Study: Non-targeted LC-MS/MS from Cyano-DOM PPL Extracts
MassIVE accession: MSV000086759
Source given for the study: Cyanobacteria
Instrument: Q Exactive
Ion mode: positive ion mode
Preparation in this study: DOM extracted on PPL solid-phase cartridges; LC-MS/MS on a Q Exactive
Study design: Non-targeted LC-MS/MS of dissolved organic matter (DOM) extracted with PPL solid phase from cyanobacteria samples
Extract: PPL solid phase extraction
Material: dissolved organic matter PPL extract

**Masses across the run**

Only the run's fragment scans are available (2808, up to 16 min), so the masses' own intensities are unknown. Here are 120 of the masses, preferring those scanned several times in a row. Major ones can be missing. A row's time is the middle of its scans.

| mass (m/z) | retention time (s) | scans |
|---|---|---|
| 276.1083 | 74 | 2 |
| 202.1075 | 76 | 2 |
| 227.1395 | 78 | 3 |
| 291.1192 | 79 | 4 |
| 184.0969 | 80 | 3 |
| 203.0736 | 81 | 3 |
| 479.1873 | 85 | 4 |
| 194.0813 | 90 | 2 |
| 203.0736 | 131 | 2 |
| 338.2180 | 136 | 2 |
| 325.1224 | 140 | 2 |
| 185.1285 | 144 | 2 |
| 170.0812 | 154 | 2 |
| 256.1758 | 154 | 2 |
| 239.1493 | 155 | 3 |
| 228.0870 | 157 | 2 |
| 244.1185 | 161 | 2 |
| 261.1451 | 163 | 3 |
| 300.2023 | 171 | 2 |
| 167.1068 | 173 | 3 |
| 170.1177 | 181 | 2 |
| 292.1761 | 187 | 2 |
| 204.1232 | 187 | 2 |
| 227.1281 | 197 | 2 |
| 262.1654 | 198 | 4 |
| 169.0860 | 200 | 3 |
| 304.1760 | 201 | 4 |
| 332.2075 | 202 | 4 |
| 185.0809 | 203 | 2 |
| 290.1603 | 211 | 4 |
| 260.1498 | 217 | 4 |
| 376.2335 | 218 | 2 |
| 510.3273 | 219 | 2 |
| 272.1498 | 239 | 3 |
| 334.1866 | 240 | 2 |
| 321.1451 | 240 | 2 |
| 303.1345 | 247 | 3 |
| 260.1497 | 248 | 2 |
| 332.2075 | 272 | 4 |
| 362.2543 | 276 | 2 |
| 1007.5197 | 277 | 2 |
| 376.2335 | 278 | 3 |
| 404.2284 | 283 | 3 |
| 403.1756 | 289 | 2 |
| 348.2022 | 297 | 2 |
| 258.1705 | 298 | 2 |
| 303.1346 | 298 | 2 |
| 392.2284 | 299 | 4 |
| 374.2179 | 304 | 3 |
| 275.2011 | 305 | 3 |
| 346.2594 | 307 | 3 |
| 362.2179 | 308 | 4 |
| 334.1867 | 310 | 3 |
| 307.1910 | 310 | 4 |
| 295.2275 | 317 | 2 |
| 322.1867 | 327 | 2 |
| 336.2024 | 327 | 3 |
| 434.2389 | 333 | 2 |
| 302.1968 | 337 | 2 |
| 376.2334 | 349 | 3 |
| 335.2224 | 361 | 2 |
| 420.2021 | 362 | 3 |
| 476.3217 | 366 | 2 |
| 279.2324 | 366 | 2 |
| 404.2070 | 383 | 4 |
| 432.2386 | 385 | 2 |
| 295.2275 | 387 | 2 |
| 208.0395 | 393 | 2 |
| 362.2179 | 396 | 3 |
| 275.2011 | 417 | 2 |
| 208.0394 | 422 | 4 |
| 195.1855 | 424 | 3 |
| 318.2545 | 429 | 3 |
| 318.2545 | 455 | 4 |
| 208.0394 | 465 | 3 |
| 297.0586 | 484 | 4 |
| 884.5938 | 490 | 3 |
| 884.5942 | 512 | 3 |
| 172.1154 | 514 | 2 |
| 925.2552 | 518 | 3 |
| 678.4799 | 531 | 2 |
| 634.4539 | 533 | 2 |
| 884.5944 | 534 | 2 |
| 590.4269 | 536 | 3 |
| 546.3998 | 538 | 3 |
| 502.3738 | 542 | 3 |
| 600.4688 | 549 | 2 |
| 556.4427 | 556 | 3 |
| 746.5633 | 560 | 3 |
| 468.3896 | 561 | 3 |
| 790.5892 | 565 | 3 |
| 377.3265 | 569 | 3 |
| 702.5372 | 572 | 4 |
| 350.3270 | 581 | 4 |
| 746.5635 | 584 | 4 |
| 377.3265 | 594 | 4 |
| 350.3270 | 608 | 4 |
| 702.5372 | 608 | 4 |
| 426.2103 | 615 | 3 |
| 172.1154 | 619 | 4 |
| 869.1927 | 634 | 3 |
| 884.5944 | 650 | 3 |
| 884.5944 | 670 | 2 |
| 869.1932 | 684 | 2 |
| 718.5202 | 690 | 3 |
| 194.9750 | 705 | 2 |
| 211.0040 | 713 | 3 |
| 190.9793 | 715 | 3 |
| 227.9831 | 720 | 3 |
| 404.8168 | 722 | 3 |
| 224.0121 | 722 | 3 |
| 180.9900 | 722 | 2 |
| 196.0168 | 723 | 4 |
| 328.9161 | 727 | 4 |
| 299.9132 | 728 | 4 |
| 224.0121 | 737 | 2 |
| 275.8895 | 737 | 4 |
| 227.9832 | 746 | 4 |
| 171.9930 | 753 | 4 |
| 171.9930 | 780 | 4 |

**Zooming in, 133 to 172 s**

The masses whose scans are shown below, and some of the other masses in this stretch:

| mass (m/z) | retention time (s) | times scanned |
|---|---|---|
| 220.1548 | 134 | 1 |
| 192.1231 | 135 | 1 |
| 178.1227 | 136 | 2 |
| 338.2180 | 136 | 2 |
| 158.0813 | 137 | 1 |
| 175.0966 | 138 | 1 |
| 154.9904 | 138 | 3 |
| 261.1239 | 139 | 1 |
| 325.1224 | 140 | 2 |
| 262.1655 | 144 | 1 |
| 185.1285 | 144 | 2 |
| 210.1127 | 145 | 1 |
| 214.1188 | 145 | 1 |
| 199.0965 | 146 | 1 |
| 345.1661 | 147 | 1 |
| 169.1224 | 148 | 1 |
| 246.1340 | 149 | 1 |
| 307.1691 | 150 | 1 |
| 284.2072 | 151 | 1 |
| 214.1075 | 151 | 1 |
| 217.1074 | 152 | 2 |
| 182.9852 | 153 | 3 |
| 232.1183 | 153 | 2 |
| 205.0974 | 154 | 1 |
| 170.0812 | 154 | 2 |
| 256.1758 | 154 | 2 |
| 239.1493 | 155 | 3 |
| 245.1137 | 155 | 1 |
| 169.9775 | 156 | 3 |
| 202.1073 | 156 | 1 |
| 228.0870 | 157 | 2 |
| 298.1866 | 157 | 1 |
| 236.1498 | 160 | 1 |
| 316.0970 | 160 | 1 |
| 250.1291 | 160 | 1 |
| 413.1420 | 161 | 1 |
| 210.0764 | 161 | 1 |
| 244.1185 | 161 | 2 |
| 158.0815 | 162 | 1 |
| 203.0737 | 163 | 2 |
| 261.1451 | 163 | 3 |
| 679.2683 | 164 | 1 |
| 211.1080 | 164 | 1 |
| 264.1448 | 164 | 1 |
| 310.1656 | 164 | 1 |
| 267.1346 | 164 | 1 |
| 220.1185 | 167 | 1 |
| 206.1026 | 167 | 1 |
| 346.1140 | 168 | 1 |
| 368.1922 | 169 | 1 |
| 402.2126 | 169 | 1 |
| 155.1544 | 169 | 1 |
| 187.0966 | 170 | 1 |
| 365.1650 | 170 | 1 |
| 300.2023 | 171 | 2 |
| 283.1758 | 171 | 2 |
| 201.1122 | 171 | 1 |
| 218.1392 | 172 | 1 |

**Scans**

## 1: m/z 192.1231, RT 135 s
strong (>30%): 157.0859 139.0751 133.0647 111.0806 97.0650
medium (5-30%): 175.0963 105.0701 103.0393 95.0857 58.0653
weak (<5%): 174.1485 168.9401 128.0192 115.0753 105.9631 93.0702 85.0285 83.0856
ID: Ion C8H18NO4+, likely [M+NH4]+ of C8H14O4; structure open. Estimated probability 0.94.
Fragment ions: 175.0963 C8H15O4+; 157.0859 C8H13O3+; 139.0751 C8H11O2+; 111.0806 C7H11O+; 103.0393 C4H7O3+; 97.0650 C6H9O+; 95.0857 C7H11+

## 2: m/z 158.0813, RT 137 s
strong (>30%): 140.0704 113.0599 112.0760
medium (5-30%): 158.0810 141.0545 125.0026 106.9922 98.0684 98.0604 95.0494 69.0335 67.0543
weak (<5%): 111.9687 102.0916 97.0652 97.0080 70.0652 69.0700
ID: Composition C7H12NO3+; not identified further. Estimated probability 1.00.
Fragment ions: 158.0810 precursor; 141.0545 C7H9O3+; 140.0704 C7H10NO2+; 113.0599 C6H9O2+; 112.0760 C6H10NO+; 102.0916 C5H12NO+; 98.0604 C5H8NO+; 95.0494 C6H7O+; 70.0652 C4H8N+; 69.0700 C5H9+; 69.0335 C4H5O+; 67.0543 C5H7+

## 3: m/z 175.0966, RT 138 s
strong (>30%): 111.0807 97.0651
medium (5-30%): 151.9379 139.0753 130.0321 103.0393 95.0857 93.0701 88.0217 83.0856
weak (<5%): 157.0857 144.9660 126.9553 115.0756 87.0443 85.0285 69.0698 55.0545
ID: Elutes with scan 1, and together they fit one molecule, C8H14O4, as [M+NH4]+ there and [M+H]+ here. The ion is then C8H15O4+.
Fragment ions: 139.0753 C8H11O2+; 111.0807 C7H11O+; 103.0393 C4H7O3+; 97.0651 C6H9O+; 95.0857 C7H11+; 93.0701 C7H9+; 83.0856 C6H11+

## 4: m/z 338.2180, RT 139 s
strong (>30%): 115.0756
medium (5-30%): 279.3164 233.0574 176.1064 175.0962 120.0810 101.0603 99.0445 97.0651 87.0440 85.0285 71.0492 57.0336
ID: Ion C15H32NO7+, likely [M+NH4]+ of C15H28O7; structure open. Estimated probability 0.95.
Fragment ions: 176.1064 C11H14NO+; 175.0962 C8H15O4+; 115.0756 C6H11O2+; 101.0603 C5H9O2+; 99.0445 C5H7O2+; 97.0651 C6H9O+; 87.0440 C4H7O2+; 85.0285 C4H5O2+; 71.0492 C4H7O+; 57.0336 C3H5O+

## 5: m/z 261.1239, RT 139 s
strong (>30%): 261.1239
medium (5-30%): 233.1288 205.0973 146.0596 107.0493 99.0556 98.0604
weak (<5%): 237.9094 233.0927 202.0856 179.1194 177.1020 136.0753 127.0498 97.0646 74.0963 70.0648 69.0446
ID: Composition C14H17N2O3+; not identified further. Estimated probability 0.99.
Fragment ions: 261.1239 precursor; 233.1288 C13H17N2O2+; 233.0927 C12H13N2O3+; 205.0973 C11H13N2O2+; 202.0856 C12H12NO2+; 177.1020 C10H13N2O+; 146.0596 C9H8NO+; 136.0753 C8H10NO+; 127.0498 C5H7N2O2+; 107.0493 C7H7O+; 99.0556 C4H7N2O+; 98.0604 C5H8NO+; 97.0646 C6H9O+; 74.0963 C4H12N+; 70.0648 C4H8N+; 69.0446 C3H5N2+

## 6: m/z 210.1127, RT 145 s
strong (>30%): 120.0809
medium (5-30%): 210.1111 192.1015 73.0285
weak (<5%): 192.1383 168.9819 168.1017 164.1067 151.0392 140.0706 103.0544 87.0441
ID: Ion C11H16NO3+, likely [M+H]+ of C11H15NO3; structure open. Estimated probability 0.95.
Fragment ions: 210.1111 precursor; 192.1015 C11H14NO2+; 120.0809 C8H10N+; 73.0285 C3H5O2+

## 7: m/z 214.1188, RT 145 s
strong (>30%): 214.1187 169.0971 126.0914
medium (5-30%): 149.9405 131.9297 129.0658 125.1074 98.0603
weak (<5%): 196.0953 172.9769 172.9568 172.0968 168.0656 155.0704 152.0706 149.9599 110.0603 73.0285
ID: Ion C9H16N3O3+, likely [M+H]+ of C9H15N3O3; structure open. Estimated probability 0.91.
Fragment ions: 214.1187 precursor; 169.0971 C8H13N2O2+; 129.0658 C5H9N2O2+; 126.0914 C7H12NO+; 125.1074 C7H13N2+; 98.0603 C5H8NO+
Structure candidates for C9H15N3O3 [M+H]+, most likely first: N'-[3-(2-oxopyrrolidin-1-yl)propyl]oxamide, NC(=O)C(=O)NCCCN1CCCC1=O (0.26); something else (0.74)

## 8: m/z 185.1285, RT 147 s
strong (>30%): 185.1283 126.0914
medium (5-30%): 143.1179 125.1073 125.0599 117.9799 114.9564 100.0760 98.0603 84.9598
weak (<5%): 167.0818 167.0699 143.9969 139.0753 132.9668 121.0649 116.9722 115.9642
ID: Likely N-[3-(2-oxopyrrolidin-1-yl)propyl]acetamide, CC(=O)NCCCN1CCCC1=O (C9H16N2O2, [M+H]+). Estimated probability 0.73.
Fragment ions: 185.1283 precursor; 143.1179 C7H15N2O+; 126.0914 C7H12NO+ from *CCCN1CCCC1=O; 125.1073 C7H13N2+; 125.0599 C7H9O2+; 100.0760 C5H10NO+; 98.0603 C5H8NO+
Structure candidates for C9H16N2O2 [M+H]+, most likely first: N-[3-(2-oxopyrrolidin-1-yl)propyl]acetamide, CC(=O)NCCCN1CCCC1=O (0.73); something else (0.27)

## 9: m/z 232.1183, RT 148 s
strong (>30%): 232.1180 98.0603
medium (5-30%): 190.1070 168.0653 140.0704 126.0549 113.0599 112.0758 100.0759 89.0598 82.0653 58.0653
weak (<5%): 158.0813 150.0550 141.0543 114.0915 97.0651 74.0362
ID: Composition C10H18NO5+; not identified further. Estimated probability 0.99.
Fragment ions: 232.1180 precursor; 190.1070 C8H16NO4+; 168.0653 C8H10NO3+; 158.0813 C7H12NO3+; 150.0550 C8H8NO2+; 141.0543 C7H9O3+; 140.0704 C7H10NO2+; 126.0549 C6H8NO2+; 114.0915 C6H12NO+; 113.0599 C6H9O2+; 112.0758 C6H10NO+; 100.0759 C5H10NO+; 98.0603 C5H8NO+; 97.0651 C6H9O+; 89.0598 C4H9O2+; 82.0653 C5H8N+; 58.0653 C3H8N+

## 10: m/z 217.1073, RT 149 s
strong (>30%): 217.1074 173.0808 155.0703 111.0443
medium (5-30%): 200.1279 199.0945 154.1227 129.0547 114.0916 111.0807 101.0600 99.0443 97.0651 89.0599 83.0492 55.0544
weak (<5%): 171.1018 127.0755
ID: Tentatively Lactone G (AA-DEG), O=C1CCCCC(=O)OCCOCCO1 or a related isomer (C10H16O5, [M+H]+). Estimated probability 0.61.
Fragment ions: 217.1074 precursor; 173.0808 C8H13O4+; 171.1018 C9H15O3+; 155.0703 C8H11O3+; 129.0547 C6H9O3+; 127.0755 C7H11O2+; 111.0807 C7H11O+; 111.0443 C6H7O2+; 101.0600 C5H9O2+; 99.0443 C5H7O2+; 97.0651 C6H9O+; 89.0599 C4H9O2+; 83.0492 C5H7O+; 55.0544 C4H7+
Structure candidates for C10H16O5 [M+H]+, most likely first: Lactone G (AA-DEG), O=C1CCCCC(=O)OCCOCCO1 (0.30); something else (0.70)

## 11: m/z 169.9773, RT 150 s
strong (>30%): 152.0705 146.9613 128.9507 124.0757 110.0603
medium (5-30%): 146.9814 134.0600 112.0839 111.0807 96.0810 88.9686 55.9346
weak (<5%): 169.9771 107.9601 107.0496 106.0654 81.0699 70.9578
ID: Likely iron adduct ion: FeC4H6N2O2+. Estimated probability 0.73.

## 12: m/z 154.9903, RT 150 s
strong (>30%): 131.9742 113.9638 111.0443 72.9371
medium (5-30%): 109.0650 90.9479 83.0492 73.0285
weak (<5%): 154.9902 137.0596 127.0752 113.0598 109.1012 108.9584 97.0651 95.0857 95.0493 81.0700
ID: Likely iron adduct ion: FeC4H7N2O+. Estimated probability 0.89.

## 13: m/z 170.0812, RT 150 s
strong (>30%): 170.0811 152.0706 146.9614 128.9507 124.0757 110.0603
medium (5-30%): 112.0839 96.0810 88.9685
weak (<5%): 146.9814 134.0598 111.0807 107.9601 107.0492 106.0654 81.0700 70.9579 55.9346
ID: Composition C8H12NO3+; not identified further. Estimated probability 0.97.
Fragment ions: 170.0811 precursor; 152.0706 C8H10NO2+; 134.0598 C8H8NO+; 124.0757 C7H10NO+; 111.0807 C7H11O+; 110.0603 C6H8NO+; 106.0654 C7H8N+; 96.0810 C6H10N+

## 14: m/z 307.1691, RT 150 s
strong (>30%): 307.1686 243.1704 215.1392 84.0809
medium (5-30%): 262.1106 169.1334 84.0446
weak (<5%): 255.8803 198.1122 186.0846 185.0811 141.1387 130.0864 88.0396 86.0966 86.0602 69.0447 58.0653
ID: Candidate ion formulas, none certain: C13H27N2O4S+, score 0.82. The first would be C13H26N2O4S as [M+H]+. If C13H27N2O4S+: peaks explained: 262.1106 C11H20NO4S+, 243.1704 C12H23N2O3+, 215.1392 C10H19N2O3+, 169.1334 C9H17N2O+, 86.0602 C4H8NO+, 84.0809 C5H10N+, 84.0446 C4H6NO+. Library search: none.

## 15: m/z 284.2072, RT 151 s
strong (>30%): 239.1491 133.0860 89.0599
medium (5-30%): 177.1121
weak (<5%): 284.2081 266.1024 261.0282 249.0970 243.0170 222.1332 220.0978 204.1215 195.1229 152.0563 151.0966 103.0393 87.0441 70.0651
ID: [M+NH4]+ of C12H26O6; best candidate, uncertain: 3,6,9,12,15-Pentaoxaheptadecan-1-ol, CCOCCOCCOCCOCCOCCO. Estimated probability 0.54. Likely class: Organooxygen compounds.
Fragment ions: 284.2081 precursor; 239.1491 C10H23O6+; 151.0966 C6H15O4+; 133.0860 C6H13O3+; 89.0599 C4H9O2+
Structure candidates for C12H26O6 [M+NH4]+, most likely first: 3,6,9,12,15-Pentaoxaheptadecan-1-ol, CCOCCOCCOCCOCCOCCO (0.54); something else (0.46)

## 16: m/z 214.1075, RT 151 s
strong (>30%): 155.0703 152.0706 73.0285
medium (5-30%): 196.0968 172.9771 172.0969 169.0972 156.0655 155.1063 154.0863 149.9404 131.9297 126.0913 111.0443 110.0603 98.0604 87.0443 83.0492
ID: Composition C10H16NO4+; not identified further. Estimated probability 1.00.
Fragment ions: 196.0968 C10H14NO3+; 172.0969 C8H14NO3+; 156.0655 C7H10NO3+; 155.1063 C9H15O2+; 155.0703 C8H11O3+; 154.0863 C8H12NO2+; 152.0706 C8H10NO2+; 126.0913 C7H12NO+; 111.0443 C6H7O2+; 110.0603 C6H8NO+; 98.0604 C5H8NO+; 87.0443 C4H7O2+; 83.0492 C5H7O+; 73.0285 C3H5O2+

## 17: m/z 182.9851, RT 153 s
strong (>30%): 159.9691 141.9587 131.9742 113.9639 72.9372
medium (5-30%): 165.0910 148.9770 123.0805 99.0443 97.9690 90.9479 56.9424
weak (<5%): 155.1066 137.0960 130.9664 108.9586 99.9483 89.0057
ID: Likely inorganic or metal-containing ion. Estimated probability 0.80.

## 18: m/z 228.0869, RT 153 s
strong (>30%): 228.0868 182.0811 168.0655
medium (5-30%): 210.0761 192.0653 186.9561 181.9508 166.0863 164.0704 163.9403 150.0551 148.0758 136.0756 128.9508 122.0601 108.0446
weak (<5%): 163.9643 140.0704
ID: Ion C10H14NO5+, likely [M+H]+ of C10H13NO5; structure open. Estimated probability 0.91.
Fragment ions: 228.0868 precursor; 210.0761 C10H12NO4+; 192.0653 C10H10NO3+; 182.0811 C9H12NO3+; 168.0655 C8H10NO3+; 166.0863 C9H12NO2+; 164.0704 C9H10NO2+; 150.0551 C8H8NO2+; 148.0758 C9H10NO+; 140.0704 C7H10NO2+; 136.0756 C8H10NO+; 122.0601 C7H8NO+; 108.0446 C6H6NO+
Structure candidates for C10H13NO5 [M+H]+, most likely first: O=C(O)CCc1c[nH]c(CO)c1CC(=O)O (0.07); 2-[(3-oxocyclohexen-1-yl)amino]butanedioic acid, O=C(O)CC(NC1=CC(=O)CCC1)C(=O)O (0.04); something else (0.89)

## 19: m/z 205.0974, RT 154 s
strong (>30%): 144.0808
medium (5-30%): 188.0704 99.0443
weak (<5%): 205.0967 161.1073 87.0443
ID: Ion C11H13N2O2+, likely [M+H]+ of C11H12N2O2; structure open. Estimated probability 0.81. Likely class: Indoles and derivatives.
Fragment ions: 205.0967 precursor; 188.0704 C11H10NO2+; 144.0808 C10H10N+; 99.0443 C5H7O2+

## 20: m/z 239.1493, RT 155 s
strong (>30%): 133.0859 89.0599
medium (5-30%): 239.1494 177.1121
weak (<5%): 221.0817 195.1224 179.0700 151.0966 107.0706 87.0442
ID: Composition C10H23O6+; not identified further. Estimated probability 1.00. Likely class: Organooxygen compounds. Possibly formed in the source.
Fragment ions: 239.1494 precursor; 177.1121 C8H17O4+; 133.0859 C6H13O3+; 89.0599 C4H9O2+

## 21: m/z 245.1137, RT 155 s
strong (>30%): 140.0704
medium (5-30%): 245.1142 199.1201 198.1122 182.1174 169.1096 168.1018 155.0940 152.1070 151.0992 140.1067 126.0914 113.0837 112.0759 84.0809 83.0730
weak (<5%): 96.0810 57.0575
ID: Ion formula probably C10H17N2O5+. Estimated probability 0.59.
Fragment ions: 245.1142 precursor; 168.1018 C9H14NO2+; 152.1070 C9H14NO+; 140.1067 C8H14NO+; 140.0704 C7H10NO2+; 126.0914 C7H12NO+; 112.0759 C6H10NO+; 96.0810 C6H10N+; 84.0809 C5H10N+

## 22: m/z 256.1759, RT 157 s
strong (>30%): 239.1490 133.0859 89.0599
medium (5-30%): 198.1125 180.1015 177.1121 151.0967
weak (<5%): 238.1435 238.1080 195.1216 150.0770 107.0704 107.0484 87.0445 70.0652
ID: pentaethylene glycol, OCCOCCOCCOCCOCCO; C10H22O6, [M+NH4]+. No standard was run. Estimated probability 0.91. Likely class: Organooxygen compounds.
Fragment ions: 239.1490 C10H23O6+; 177.1121 C8H17O4+ from *CCOCCOCCOCCO; 151.0967 C6H15O4+ from *OCCOCCOCCO; 133.0859 C6H13O3+ from *CCOCCOCCO; 89.0599 C4H9O2+ from *CCOCCO
Structure candidates for C10H22O6 [M+NH4]+, most likely first: pentaethylene glycol, OCCOCCOCCOCCOCCO (0.91); something else (0.09)

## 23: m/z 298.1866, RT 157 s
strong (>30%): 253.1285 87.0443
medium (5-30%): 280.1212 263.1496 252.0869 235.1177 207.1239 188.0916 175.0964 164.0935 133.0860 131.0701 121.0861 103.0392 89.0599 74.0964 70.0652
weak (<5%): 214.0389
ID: Ion C12H28NO7+, likely [M+NH4]+ of C12H24O7; structure open. Estimated probability 0.92. Likely class: Carboxylic acids and derivatives.
Fragment ions: 263.1496 C12H23O6+; 253.1285 C10H21O7+; 235.1177 C10H19O6+; 133.0860 C6H13O3+; 131.0701 C6H11O3+; 121.0861 C5H13O3+; 103.0392 C4H7O3+; 89.0599 C4H9O2+; 87.0443 C4H7O2+
Structure candidates for C12H24O7 [M+NH4]+, most likely first: CCOC(=O)COCCOCCOCCOCCO (0.48); something else (0.52)

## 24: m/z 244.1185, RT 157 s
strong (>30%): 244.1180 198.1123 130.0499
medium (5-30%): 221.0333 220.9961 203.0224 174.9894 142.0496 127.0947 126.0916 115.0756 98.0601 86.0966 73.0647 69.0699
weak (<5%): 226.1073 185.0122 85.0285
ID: Composition C11H18NO5+; not identified further. Estimated probability 1.00. Likely class: Carboxylic acids and derivatives.
Fragment ions: 244.1180 precursor; 226.1073 C11H16NO4+; 198.1123 C10H16NO3+; 142.0496 C6H8NO3+; 130.0499 C5H8NO3+; 126.0916 C7H12NO+; 115.0756 C6H11O2+; 98.0601 C5H8NO+; 86.0966 C5H12N+; 85.0285 C4H5O2+; 73.0647 C4H9O+; 69.0699 C5H9+

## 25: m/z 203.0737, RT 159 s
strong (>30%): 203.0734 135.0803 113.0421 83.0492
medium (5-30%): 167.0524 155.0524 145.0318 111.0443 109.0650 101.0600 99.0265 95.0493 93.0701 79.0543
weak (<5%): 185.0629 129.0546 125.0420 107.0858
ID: Candidate ion formulas, none certain: C9H15O3S+, score 0.90. If C9H15O3S+: assigned ions: 167.0524 C9H11OS+, 155.0524 C8H11OS+, 145.0318 C6H9O2S+, 135.0803 C9H11O+, 129.0546 C6H9O3+, 113.0421 C6H9S+, 111.0443 C6H7O2+, 109.0650 C7H9O+, 107.0858 C8H11+, 101.0600 C5H9O2+, 99.0265 C5H7S+, 95.0493 C6H7O+, 93.0701 C7H9+, 83.0492 C5H7O+, 79.0543 C6H7+. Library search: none.

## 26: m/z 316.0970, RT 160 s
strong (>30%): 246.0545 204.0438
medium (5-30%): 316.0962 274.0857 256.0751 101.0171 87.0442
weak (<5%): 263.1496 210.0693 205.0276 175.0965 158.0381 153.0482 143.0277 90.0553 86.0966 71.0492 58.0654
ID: Candidate ion formulas, none certain: C12H18N3O5S+, score 0.80. The first would be C12H17N3O5S as [M+H]+. If C12H18N3O5S+: fragments: 274.0857 C10H16N3O4S+, 256.0751 C10H14N3O3S+, 246.0545 C8H12N3O4S+, 204.0438 C6H10N3O3S+, 101.0171 C3H5N2S+, 87.0442 C4H7O2+. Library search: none.

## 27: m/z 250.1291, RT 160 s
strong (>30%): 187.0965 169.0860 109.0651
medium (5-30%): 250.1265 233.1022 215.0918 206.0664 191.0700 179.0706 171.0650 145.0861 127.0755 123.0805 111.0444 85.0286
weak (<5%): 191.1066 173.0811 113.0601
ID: Ion C10H20NO6+, likely [M+NH4]+ of C10H16O6; structure open. Estimated probability 0.98.
Fragment ions: 250.1265 precursor; 233.1022 C10H17O6+; 215.0918 C10H15O5+; 206.0664 C7H12NO6+; 187.0965 C9H15O4+; 179.0706 C10H11O3+; 173.0811 C8H13O4+; 171.0650 C8H11O4+; 169.0860 C9H13O3+; 145.0861 C7H13O3+; 127.0755 C7H11O2+; 123.0805 C8H11O+; 113.0601 C6H9O2+; 111.0444 C6H7O2+; 109.0651 C7H9O+; 85.0286 C4H5O2+

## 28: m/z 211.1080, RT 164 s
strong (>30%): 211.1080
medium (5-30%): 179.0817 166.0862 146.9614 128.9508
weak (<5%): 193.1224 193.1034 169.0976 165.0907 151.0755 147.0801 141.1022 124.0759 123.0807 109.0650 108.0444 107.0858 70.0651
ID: Ion C10H15N2O3+, likely [M+H]+ of C10H14N2O3; structure open. This scan alone may not settle the call. Estimated probability 0.77.
Fragment ions: 211.1080 precursor; 179.0817 C9H11N2O2+; 169.0976 C8H13N2O2+; 166.0862 C9H12NO2+; 151.0755 C9H11O2+; 141.1022 C7H13N2O+; 124.0759 C7H10NO+; 123.0807 C8H11O+; 109.0650 C7H9O+; 108.0444 C6H6NO+; 107.0858 C8H11+; 70.0651 C4H8N+

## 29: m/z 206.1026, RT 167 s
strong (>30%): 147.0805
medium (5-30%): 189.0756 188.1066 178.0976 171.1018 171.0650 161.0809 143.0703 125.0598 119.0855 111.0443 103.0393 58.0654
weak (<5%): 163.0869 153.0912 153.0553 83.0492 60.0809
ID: Ion C8H16NO5+, likely [M+NH4]+ of C8H12O5; structure open.

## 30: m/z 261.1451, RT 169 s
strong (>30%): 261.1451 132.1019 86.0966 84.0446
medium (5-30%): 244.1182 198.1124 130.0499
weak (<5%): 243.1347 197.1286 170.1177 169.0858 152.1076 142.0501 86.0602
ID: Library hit: gamma-Glutamylleucine; C11H20N2O5; [M+H]+; CC(C)CC(NC(=O)CCC(N)C(=O)O)C(=O)O. Regioisomers cannot be ruled out by MS2.
Fragment ions: 261.1451 precursor; 244.1182 C11H18NO5+; 243.1347 C11H19N2O4+; 198.1124 C10H16NO3+; 170.1177 C9H16NO2+; 169.0858 C9H13O3+; 152.1076 C9H14NO+; 142.0501 C6H8NO3+; 132.1019 C6H14NO2+; 130.0499 C5H8NO3+; 86.0966 C5H12N+; 86.0602 C4H8NO+; 84.0446 C4H6NO+

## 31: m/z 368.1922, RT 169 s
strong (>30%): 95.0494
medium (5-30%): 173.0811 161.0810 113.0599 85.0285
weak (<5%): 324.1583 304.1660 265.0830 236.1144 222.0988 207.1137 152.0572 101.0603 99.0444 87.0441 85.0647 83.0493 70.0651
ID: Ion formula probably C15H30NO9+. Estimated probability 0.60.
Fragment ions: 173.0811 C8H13O4+; 161.0810 C7H13O4+; 113.0599 C6H9O2+; 99.0444 C5H7O2+; 95.0494 C6H7O+; 85.0285 C4H5O2+
Structure candidates for C15H26O9 [M+NH4]+, most likely first: COCC(OC)C(OC(C)=O)C(OC)C(COC(C)=O)OC(C)=O (0.06); COC(COC(C)=O)C1OC(OC)C(OC)C(OC)C1OC(C)=O (0.04); COCC(OC(C)=O)C(OC)C(OC)C(COC(C)=O)OC(C)=O (0.04); something else (0.86)

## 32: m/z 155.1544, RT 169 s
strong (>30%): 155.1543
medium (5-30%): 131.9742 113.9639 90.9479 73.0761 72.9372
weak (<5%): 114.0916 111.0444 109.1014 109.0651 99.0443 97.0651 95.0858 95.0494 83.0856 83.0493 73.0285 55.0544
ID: Ion C9H19N2+, likely [M+H]+ of C9H18N2; structure open.

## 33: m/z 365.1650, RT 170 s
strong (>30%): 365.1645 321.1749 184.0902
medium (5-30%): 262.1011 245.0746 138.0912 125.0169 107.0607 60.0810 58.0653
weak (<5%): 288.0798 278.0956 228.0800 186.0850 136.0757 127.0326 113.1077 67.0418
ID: Losses from the precursor: CO2 to 321.1749. Fragments with one fitting formula: 138.0912 C8H12NO+, 107.0607 C6H7N2+, 60.0810 C3H10N+, 58.0653 C3H8N+. Candidate ion formulas, none certain: C17H25N4O3S+, score 0.29. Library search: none.

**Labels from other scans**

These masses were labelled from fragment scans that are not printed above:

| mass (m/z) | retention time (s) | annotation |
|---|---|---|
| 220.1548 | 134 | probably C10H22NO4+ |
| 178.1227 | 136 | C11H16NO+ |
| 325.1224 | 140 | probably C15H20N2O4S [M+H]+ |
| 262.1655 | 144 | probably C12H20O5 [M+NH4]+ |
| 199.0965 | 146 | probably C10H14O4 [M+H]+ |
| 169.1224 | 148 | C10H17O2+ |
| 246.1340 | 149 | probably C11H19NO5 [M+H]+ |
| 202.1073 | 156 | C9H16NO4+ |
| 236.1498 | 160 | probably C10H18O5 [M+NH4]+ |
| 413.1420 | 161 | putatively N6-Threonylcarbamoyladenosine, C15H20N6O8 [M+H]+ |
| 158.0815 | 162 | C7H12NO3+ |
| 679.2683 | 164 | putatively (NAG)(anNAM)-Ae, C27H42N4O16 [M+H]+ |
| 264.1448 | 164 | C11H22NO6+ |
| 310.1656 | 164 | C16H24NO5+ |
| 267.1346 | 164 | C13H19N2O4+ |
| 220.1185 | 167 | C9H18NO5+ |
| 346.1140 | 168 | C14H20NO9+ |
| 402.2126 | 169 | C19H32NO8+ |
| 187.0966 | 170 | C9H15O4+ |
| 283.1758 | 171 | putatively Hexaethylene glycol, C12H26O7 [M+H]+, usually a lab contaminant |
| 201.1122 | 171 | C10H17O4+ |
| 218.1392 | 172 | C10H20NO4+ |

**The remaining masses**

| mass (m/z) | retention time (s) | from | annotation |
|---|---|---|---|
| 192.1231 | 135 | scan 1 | probably C8H14O4 [M+NH4]+ |
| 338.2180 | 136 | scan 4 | probably C15H28O7 [M+NH4]+ |
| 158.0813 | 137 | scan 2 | C7H12NO3+ |
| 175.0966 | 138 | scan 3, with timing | probably [M+H]+ of the molecule that gives 192.1231 (C8H14O4) |
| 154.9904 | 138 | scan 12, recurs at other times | probably an iron adduct ion (perhaps background, or a peak's tail) |
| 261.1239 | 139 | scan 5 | C14H17N2O3+ |
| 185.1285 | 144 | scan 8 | likely N-[3-(2-oxopyrrolidin-1-yl)propyl]acetamide, C9H16N2O2 [M+H]+ |
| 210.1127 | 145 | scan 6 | probably C11H15NO3 [M+H]+ |
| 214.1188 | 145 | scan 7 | probably C9H15N3O3 [M+H]+ |
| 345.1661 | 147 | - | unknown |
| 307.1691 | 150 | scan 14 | unknown |
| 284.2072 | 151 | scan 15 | tentatively 3,6,9,12,15-Pentaoxaheptadecan-1-ol, C12H26O6 [M+NH4]+, usually a lab contaminant |
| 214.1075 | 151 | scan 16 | C10H16NO4+ |
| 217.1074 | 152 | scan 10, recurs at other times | tentatively Lactone G (AA-DEG) or an isomer, C10H16O5 [M+H]+, usually a lab contaminant (perhaps background, or a peak's tail) |
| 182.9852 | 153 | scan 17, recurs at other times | probably an inorganic or metal-containing ion (perhaps background, or a peak's tail) |
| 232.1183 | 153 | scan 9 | C10H18NO5+ |
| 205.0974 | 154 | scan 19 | probably C11H12N2O2 [M+H]+ |
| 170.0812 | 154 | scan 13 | C8H12NO3+ |
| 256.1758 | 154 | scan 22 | pentaethylene glycol, C10H22O6 [M+NH4]+, usually a lab contaminant |
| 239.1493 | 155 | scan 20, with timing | probably [M+H]+ of the molecule that gives 256.1758 (pentaethylene glycol), usually a lab contaminant |
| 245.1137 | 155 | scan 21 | tentatively C10H17N2O5+ |
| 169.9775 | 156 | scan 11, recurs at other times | probably an iron adduct ion (perhaps background, or a peak's tail) |
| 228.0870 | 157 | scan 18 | probably C10H13NO5 [M+H]+ |
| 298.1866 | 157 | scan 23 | probably C12H24O7 [M+NH4]+ |
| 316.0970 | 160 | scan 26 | unknown |
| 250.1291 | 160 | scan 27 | probably C10H16O6 [M+NH4]+ |
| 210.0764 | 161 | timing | probably [M+H-H2O]+ of the molecule that gives 228.0870 (C10H13NO5) |
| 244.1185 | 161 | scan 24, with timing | probably [M+H-NH3]+ of the molecule that gives 261.1451 (putatively gamma-Glutamylleucine or an isomer) |
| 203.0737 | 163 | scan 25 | unknown |
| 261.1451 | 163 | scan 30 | putatively gamma-Glutamylleucine or an isomer, C11H20N2O5 [M+H]+ |
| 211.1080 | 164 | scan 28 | probably C10H14N2O3 [M+H]+ |
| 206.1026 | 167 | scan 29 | probably C8H12O5 [M+NH4]+ |
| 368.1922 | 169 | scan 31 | tentatively C15H30NO9+ |
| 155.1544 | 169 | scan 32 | probably C9H18N2 [M+H]+ |
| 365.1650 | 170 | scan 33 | unknown |
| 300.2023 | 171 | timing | probably [M+NH4]+ of the molecule that gives 283.1758 (putatively Hexaethylene glycol), usually a lab contaminant |

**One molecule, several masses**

- At 135 s, 2 masses probably come from one molecule, C8H14O4: 192.1231 [M+NH4]+ and 175.0966 [M+H]+.
- At 154 s, 2 masses probably come from one molecule, pentaethylene glycol (C10H22O6), usually a lab contaminant: 256.1758 [M+NH4]+ and 239.1493 [M+H]+.
- At 157 s, 2 masses probably come from one molecule, C10H13NO5: 228.0870 [M+H]+ and 210.0764 [M+H-H2O]+.
- At 163 s, 2 masses probably come from one molecule, putatively gamma-Glutamylleucine or an isomer (C11H20N2O5): 261.1451 [M+H]+ and 244.1185 [M+H-NH3]+.
- At 171 s, 2 masses probably come from one molecule, putatively Hexaethylene glycol (C12H26O7), usually a lab contaminant: 283.1758 [M+H]+ and 300.2023 [M+NH4]+.